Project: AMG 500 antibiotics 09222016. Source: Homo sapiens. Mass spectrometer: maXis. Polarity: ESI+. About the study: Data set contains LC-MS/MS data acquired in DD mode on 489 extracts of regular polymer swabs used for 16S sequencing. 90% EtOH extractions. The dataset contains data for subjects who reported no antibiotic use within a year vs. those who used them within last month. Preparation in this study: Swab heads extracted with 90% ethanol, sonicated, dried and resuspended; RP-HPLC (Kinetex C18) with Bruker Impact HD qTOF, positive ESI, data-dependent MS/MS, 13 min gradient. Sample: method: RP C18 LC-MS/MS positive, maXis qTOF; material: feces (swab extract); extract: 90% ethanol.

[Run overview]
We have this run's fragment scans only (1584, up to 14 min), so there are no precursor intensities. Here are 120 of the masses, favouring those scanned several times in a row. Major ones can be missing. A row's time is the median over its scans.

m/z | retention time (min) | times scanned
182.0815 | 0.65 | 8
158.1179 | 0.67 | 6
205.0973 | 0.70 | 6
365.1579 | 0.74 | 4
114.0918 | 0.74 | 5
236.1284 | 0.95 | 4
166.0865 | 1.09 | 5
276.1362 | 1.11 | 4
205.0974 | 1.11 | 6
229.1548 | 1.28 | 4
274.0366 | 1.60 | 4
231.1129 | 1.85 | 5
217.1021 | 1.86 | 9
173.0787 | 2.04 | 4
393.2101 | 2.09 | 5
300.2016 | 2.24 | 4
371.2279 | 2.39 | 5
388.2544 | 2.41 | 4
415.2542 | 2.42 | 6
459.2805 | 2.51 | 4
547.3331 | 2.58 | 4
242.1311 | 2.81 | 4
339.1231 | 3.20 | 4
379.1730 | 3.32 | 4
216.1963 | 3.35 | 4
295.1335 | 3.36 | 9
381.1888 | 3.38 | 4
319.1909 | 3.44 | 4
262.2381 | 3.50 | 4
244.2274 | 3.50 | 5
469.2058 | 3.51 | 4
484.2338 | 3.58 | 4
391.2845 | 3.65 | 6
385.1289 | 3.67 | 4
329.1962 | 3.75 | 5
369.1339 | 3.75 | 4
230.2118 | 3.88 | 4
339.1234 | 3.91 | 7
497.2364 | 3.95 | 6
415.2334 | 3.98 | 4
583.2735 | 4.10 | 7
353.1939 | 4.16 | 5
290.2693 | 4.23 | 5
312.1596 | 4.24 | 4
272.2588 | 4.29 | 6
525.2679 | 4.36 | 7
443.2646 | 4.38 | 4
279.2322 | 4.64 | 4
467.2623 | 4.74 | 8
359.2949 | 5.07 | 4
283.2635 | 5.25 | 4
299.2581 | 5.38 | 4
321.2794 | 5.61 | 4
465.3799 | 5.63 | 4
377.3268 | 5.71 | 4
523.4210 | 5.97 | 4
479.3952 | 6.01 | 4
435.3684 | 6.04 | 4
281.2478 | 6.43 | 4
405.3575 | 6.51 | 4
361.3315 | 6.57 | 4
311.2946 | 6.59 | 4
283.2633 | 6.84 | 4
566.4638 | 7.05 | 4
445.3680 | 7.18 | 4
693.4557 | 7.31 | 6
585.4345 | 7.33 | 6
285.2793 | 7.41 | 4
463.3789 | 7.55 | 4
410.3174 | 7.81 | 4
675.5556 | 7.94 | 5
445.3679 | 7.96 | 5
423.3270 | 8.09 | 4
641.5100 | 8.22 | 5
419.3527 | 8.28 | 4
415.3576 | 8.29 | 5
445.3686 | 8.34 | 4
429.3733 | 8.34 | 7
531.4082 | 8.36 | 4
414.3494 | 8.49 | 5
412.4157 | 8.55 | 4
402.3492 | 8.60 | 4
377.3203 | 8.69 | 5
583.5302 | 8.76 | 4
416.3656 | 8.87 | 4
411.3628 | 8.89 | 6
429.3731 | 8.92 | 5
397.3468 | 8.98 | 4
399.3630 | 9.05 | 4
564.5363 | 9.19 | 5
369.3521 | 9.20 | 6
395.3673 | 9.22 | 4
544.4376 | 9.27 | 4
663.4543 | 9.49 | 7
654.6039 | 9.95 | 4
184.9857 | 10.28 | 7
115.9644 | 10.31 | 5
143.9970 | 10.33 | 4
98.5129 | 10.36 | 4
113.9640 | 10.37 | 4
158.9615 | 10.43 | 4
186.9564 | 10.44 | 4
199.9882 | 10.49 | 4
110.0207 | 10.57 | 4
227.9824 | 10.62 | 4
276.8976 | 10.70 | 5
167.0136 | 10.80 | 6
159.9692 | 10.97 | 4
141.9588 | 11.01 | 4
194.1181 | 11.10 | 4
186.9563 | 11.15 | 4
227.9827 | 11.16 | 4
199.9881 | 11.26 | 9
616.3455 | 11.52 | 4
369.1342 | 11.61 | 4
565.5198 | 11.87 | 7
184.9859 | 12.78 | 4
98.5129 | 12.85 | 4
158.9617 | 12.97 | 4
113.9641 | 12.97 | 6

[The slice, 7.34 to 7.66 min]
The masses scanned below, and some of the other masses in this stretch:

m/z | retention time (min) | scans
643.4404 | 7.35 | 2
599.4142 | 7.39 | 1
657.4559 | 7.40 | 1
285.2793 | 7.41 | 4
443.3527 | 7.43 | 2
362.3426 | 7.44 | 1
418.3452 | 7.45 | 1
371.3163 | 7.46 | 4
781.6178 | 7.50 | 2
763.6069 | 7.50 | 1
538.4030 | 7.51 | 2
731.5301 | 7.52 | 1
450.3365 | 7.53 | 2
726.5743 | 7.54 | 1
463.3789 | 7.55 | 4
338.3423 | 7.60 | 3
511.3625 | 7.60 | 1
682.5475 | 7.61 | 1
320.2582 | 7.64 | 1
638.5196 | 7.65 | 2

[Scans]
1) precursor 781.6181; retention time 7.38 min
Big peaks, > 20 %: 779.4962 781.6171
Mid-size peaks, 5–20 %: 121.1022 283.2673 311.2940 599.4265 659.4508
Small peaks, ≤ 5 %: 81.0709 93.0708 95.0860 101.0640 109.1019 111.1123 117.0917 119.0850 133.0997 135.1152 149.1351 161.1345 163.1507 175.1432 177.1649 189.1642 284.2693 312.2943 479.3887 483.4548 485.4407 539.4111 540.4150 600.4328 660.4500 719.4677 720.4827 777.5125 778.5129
Fragments with one fitting formula: 117.0917 C6H13O2+, 95.0860 C7H11+.

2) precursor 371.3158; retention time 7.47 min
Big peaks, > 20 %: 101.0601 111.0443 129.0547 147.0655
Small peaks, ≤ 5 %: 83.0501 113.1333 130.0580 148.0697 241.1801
[M+H]+, C22H42O4, CCCCC(CC)COC(=O)CCCCC(=O)OCC(CC)CCCC, Di(2-ethylhexyl) adipate [level 2] Regioisomers cannot be ruled out by MS2. Compound class: Fatty Acyls.
Assigned peaks: 101.0601 C5H9O2+; 111.0443 C6H7O2+; 129.0547 C6H9O3+; 147.0655 C6H11O4+; 241.1801 C14H25O3+ (*C(=O)CCCCC(=O)OCC(CC)CCCC)

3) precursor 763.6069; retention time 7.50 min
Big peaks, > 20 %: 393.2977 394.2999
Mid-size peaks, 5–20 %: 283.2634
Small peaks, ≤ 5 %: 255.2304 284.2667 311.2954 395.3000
Elutes with scan 2, and together they fit one molecule, C22H42O4, as [M+H]+ there and [2M+Na]+ here. So this ion is probably C44H84NaO8+.
Assigned peaks: 283.2634 C18H35O2+; 393.2977 C22H42NaO4+

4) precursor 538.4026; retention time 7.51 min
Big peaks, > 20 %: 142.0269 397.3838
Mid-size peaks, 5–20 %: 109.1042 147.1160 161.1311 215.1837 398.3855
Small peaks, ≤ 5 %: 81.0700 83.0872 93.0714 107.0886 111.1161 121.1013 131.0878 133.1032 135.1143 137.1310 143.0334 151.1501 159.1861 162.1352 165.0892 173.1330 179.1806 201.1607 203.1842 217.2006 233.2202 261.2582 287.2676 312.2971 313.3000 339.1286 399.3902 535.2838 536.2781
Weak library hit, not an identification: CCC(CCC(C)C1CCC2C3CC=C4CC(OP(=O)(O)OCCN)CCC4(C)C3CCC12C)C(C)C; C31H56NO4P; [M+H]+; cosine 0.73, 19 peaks. Ranked ion formulas (unconfirmed): C31H57NO4P+, score 0.19. Neutral losses: C2H8NO4P to 397.3838.

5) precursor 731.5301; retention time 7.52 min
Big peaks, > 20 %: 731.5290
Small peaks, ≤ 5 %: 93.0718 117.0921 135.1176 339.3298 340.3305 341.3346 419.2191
Best ion formula, uncertain: C38H76NaO11+. This ion alone may not settle the call.

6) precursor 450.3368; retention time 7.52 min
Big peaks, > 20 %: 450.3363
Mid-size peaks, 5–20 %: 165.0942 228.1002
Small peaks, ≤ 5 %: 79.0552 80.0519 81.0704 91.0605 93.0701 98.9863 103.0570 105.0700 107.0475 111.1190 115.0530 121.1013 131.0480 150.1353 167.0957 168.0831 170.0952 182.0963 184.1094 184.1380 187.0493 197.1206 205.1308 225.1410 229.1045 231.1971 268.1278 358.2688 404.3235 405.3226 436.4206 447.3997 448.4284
Fragments with one fitting formula: 121.1013 C9H13+, 105.0700 C8H9+, 93.0701 C7H9+, 81.0704 C6H9+.

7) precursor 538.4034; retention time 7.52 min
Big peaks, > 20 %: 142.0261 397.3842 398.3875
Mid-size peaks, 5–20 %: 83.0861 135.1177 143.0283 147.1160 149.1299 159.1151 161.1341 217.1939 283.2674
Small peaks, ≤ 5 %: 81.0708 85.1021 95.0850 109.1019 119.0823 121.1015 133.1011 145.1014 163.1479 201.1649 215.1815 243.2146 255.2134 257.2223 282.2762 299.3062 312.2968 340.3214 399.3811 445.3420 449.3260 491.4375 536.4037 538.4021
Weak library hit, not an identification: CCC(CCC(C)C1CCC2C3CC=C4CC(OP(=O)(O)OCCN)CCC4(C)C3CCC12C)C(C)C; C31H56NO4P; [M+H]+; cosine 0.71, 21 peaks. Neutral losses: C2H8NO4P to 397.3842. Fragments with one fitting formula: 83.0861 C6H11+.

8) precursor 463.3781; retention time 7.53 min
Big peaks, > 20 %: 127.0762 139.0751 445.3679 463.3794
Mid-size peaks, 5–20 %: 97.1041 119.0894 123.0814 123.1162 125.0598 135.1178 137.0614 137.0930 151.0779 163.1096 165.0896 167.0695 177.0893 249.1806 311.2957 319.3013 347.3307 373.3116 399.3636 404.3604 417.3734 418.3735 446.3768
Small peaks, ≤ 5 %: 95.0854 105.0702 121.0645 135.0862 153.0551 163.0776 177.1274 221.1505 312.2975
Likely formula C29H50O4 ([M+H]+, ion C29H51O4+). (p = 0.84).
Structure candidates for C29H50O4 [M+H]+, most likely first: Alpha-Tocospiro A, CC(=O)C1(O)C(C)=C(C)C(=O)C12CCC(C)(CCCC(C)CCCC(C)CCCC(C)C)O2 15%; CC(=O)C12OC(C)(CCCC(C)CCCC(C)CCCC(C)C)CCC1(O)C(=O)C(C)=C2C 9%; CC1=C(CCC(C)(O)CCCC(C)CCCC(C)CCCC(C)C)C(=O)C2(C)OC2(C)C1=O 5%; CC1=C(C)C(=O)C2(C)OC(C)(CCCC(C)CCCC(C)CCCC(C)C)CCC2(O)C1=O 4%; CC1=C(C)C(=O)C2(CCC(C)(O)CCCC(C)CCCC(C)CCCC(C)C)OC2(C)C1=O 4%; something else 63%
Assigned peaks: 95.0854 C7H11+; 105.0702 C8H9+; 121.0645 C8H9O+; 123.0814 C8H11O+; 123.1162 C9H15+; 125.0598 C7H9O2+; 127.0762 C7H11O2+; 135.1178 C10H15+; 139.0751 C8H11O2+; 153.0551 C8H9O3+; 177.1274 C12H17O+; 311.2957 C20H39O2+; 347.3307 C24H43O+; 373.3116 C25H41O2+ loss of C4H10O2; 399.3636 C28H47O+ loss of CH2O2 + H2O; 417.3734 C28H49O2+ loss of CH2O2; 445.3679 C29H49O3+ loss of H2O; 446.3768 C29H50O3+•; 463.3794 C29H51O4+ precursor

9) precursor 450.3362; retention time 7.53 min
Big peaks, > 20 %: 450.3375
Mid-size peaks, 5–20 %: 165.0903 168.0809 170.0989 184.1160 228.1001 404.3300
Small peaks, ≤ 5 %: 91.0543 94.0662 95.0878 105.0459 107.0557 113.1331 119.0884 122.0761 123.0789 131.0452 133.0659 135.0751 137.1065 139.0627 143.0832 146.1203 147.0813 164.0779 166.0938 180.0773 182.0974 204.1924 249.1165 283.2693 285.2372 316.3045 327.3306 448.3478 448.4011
Neutral losses: CH2O2 to 404.3300. Fragments with one fitting formula: 113.1331 C8H17+, 91.0543 C7H7+.

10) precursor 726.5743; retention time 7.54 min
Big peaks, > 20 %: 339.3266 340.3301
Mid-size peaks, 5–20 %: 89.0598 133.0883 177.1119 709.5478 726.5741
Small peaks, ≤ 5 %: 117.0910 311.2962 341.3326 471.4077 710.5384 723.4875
Likely formula C38H76O11 ([M+NH4]+, ion C38H80NO11+). (p = 0.75).
Structure candidates for C38H76O11 [M+NH4]+, most likely first: CCCCCCCCC=CCCCCCCCCOCCOCCOCCOCCOCCOCCOCCOCCOCCOCCO 23%; CCCCCCCCCCCCCCCCCCCC(=O)OCCOCCOCCOCCOCCOCCOCCOCCOCCO (in silico) 11%; something else 66%
Assigned peaks: 339.3266 C22H43O2+; 709.5478 C38H77O11+ loss of NH3; 726.5741 C38H80NO11+ precursor

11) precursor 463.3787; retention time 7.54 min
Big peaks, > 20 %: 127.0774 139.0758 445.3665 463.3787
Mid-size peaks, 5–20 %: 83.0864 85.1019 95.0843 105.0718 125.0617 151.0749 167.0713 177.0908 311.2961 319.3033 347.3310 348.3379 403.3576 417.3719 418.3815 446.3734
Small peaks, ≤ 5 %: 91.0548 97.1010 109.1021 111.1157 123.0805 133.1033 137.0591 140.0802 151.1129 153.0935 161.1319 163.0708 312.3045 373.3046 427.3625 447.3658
Likely formula C29H50O4 ([M+H]+, ion C29H51O4+).

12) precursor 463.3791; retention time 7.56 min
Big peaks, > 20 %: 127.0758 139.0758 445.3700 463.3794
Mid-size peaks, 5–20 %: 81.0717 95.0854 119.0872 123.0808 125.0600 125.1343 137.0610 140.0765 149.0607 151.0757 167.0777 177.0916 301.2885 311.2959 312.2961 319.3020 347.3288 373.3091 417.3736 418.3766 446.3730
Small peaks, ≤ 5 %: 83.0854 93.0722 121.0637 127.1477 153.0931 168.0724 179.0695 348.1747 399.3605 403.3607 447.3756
Likely formula C29H50O4 ([M+H]+, ion C29H51O4+). (p = 0.85).
Structure candidates for C29H50O4 [M+H]+, most likely first: Alpha-Tocospiro A, CC(=O)C1(O)C(C)=C(C)C(=O)C12CCC(C)(CCCC(C)CCCC(C)CCCC(C)C)O2 15%; CC(=O)C12OC(C)(CCCC(C)CCCC(C)CCCC(C)C)CCC1(O)C(=O)C(C)=C2C 9%; CC1=C(CCC(C)(O)CCCC(C)CCCC(C)CCCC(C)C)C(=O)C2(C)OC2(C)C1=O 5%; CC1=C(C)C(=O)C2(C)OC(C)(CCCC(C)CCCC(C)CCCC(C)C)CCC2(O)C1=O 4%; CC1=C(C)C(=O)C2(CCC(C)(O)CCCC(C)CCCC(C)CCCC(C)C)OC2(C)C1=O 4%; something else 63%
Assigned peaks: 83.0854 C6H11+; 95.0854 C7H11+; 123.0808 C8H11O+; 125.0600 C7H9O2+; 127.0758 C7H11O2+; 127.1477 C9H19+; 139.0758 C8H11O2+; 149.0607 C9H9O2+; 151.0757 C9H11O2+; 177.0916 C11H13O2+; 301.2885 C22H37+; 311.2959 C20H39O2+; 417.3736 C28H49O2+ loss of CH2O2; 463.3794 C29H51O4+ precursor

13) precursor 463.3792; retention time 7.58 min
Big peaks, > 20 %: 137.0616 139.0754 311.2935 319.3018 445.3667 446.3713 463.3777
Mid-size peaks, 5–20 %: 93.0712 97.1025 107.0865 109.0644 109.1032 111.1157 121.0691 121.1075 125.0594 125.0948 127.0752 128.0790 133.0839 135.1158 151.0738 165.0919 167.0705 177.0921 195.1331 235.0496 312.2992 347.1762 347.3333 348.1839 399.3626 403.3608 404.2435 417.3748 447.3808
Best ion formula, uncertain: C29H51O4+.

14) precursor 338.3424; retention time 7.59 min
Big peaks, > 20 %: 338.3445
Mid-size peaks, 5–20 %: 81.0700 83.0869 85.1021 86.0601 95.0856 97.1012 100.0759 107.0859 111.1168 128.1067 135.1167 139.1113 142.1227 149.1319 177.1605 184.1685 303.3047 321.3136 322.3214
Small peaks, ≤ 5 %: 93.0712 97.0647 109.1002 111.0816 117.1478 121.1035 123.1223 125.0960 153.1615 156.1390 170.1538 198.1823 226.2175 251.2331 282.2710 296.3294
Neutral losses: H2O + NH3 to 303.3047. Fragments with one fitting formula: 170.1538 C10H20NO+, 156.1390 C9H18NO+, 142.1227 C8H16NO+, 135.1167 C10H15+, 125.0960 C8H13O+, 111.1168 C8H15+, 107.0859 C8H11+, 100.0759 C5H10NO+, 97.1012 C7H13+, 97.0647 C6H9O+, 95.0856 C7H11+, 86.0601 C4H8NO+, 81.0700 C6H9+.

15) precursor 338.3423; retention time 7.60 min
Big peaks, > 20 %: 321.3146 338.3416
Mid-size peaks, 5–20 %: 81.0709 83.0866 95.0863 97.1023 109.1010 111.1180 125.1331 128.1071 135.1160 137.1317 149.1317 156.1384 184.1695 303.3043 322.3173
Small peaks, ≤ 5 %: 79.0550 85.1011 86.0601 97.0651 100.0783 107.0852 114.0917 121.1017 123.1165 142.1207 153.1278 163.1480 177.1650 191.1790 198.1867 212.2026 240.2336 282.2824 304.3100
A weak lead: FA 22:1 amide, C22H43NO, [M+H]+. (p = 0.50).
Assigned peaks: 79.0550 C6H7+; 81.0709 C6H9+; 83.0866 C6H11+; 85.1011 C6H13+; 86.0601 C4H8NO+; 95.0863 C7H11+; 97.0651 C6H9O+; 97.1023 C7H13+; 107.0852 C8H11+; 109.1010 C8H13+; 111.1180 C8H15+; 114.0917 C6H12NO+; 121.1017 C9H13+; 123.1165 C9H15+; 125.1331 C9H17+; 128.1071 C7H14NO+; 153.1278 C10H17O+; 156.1384 C9H18NO+; 163.1480 C12H19+; 177.1650 C13H21+; 184.1695 C11H22NO+; 240.2336 C15H30NO+ loss of C7H14; 303.3043 C22H39+ loss of H2O + NH3; 338.3416 C22H44NO+ precursor

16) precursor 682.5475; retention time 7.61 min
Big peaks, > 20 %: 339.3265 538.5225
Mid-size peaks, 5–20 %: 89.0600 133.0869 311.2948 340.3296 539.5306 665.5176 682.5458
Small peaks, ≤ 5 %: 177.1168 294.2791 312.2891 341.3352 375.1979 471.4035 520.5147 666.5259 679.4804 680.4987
Likely formula C36H72O10 ([M+NH4]+, ion C36H76NO10+). (p = 0.84).
Structure candidates for C36H72O10 [M+NH4]+, most likely first: CCCCCCCCCCCCCCCCCCCC(=O)OCCOCCOCCOCCOCCOCCOCCOCCO (in silico) 18%; CCCCCCCCC=CCCCCCCCCOCCOCCOCCOCCOCCOCCOCCOCCOCCO 5%; something else 77%
Assigned peaks: 311.2948 C20H39O2+; 339.3265 C22H43O2+; 682.5458 C36H76NO10+ precursor

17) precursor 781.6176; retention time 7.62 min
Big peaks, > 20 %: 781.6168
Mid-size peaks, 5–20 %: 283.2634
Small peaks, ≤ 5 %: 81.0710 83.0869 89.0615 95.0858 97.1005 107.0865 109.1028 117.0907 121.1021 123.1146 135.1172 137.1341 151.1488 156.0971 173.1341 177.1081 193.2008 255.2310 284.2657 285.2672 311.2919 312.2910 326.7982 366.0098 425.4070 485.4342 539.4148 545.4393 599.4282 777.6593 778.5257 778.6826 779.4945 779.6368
Fragments with one fitting formula: 151.1488 C11H19+, 135.1172 C10H15+, 95.0858 C7H11+.

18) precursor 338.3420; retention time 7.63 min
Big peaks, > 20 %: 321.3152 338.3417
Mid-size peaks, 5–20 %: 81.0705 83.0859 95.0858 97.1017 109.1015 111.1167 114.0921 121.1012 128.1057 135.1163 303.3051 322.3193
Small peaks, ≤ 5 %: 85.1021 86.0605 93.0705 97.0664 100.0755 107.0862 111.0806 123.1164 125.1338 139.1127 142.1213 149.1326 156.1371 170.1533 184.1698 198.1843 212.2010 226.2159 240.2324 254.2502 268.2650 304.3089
A weak lead: FA 22:1 amide, C22H43NO, [M+H]+. (p = 0.50).
Assigned peaks: 81.0705 C6H9+; 83.0859 C6H11+; 85.1021 C6H13+; 86.0605 C4H8NO+; 93.0705 C7H9+; 95.0858 C7H11+; 97.1017 C7H13+; 100.0755 C5H10NO+; 107.0862 C8H11+; 109.1015 C8H13+; 111.0806 C7H11O+; 111.1167 C8H15+; 114.0921 C6H12NO+; 121.1012 C9H13+; 123.1164 C9H15+; 135.1163 C10H15+; 139.1127 C9H15O+; 149.1326 C11H17+; 170.1533 C10H20NO+; 184.1698 C11H22NO+; 212.2010 C13H26NO+; 240.2324 C15H30NO+ loss of C7H14; 303.3051 C22H39+ loss of H2O + NH3; 321.3152 C22H41O+ loss of NH3; 338.3417 C22H44NO+ precursor

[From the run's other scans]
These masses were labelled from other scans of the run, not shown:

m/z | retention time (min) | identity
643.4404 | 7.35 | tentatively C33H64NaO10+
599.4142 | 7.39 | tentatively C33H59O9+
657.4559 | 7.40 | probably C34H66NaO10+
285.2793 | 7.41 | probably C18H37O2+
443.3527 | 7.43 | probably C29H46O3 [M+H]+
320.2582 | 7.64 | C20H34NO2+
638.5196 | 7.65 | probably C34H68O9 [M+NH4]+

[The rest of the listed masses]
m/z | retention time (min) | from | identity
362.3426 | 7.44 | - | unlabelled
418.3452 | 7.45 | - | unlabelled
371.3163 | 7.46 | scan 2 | putatively Di(2-ethylhexyl) adipate, C22H42O4 [M+H]+, usually a lab contaminant
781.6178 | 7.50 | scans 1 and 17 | unlabelled
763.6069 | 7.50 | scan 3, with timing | probably [2M+Na]+ of the molecule that gives 371.3163 (putatively Di(2-ethylhexyl) adipate), usually a lab contaminant
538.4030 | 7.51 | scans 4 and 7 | unlabelled
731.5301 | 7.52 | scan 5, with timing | probably [M+Na]+ of the molecule that gives 726.5743 (C38H76O11)
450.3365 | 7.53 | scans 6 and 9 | unlabelled
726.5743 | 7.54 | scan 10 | probably C38H76O11 [M+NH4]+
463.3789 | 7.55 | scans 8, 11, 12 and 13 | probably C29H50O4 [M+H]+
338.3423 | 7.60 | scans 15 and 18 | tentatively FA 22:1 amide, C22H43NO [M+H]+, usually a lab contaminant
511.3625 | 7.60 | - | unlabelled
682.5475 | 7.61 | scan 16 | probably C36H72O10 [M+NH4]+

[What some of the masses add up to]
- At 7.46 min, 2 masses probably come from one molecule, putatively Di(2-ethylhexyl) adipate (C22H42O4), usually a lab contaminant: 371.3163 [M+H]+ and 763.6069 [2M+Na]+.
- At 7.54 min, 2 masses probably come from one molecule, C38H76O11: 726.5743 [M+NH4]+ and 731.5301 [M+Na]+.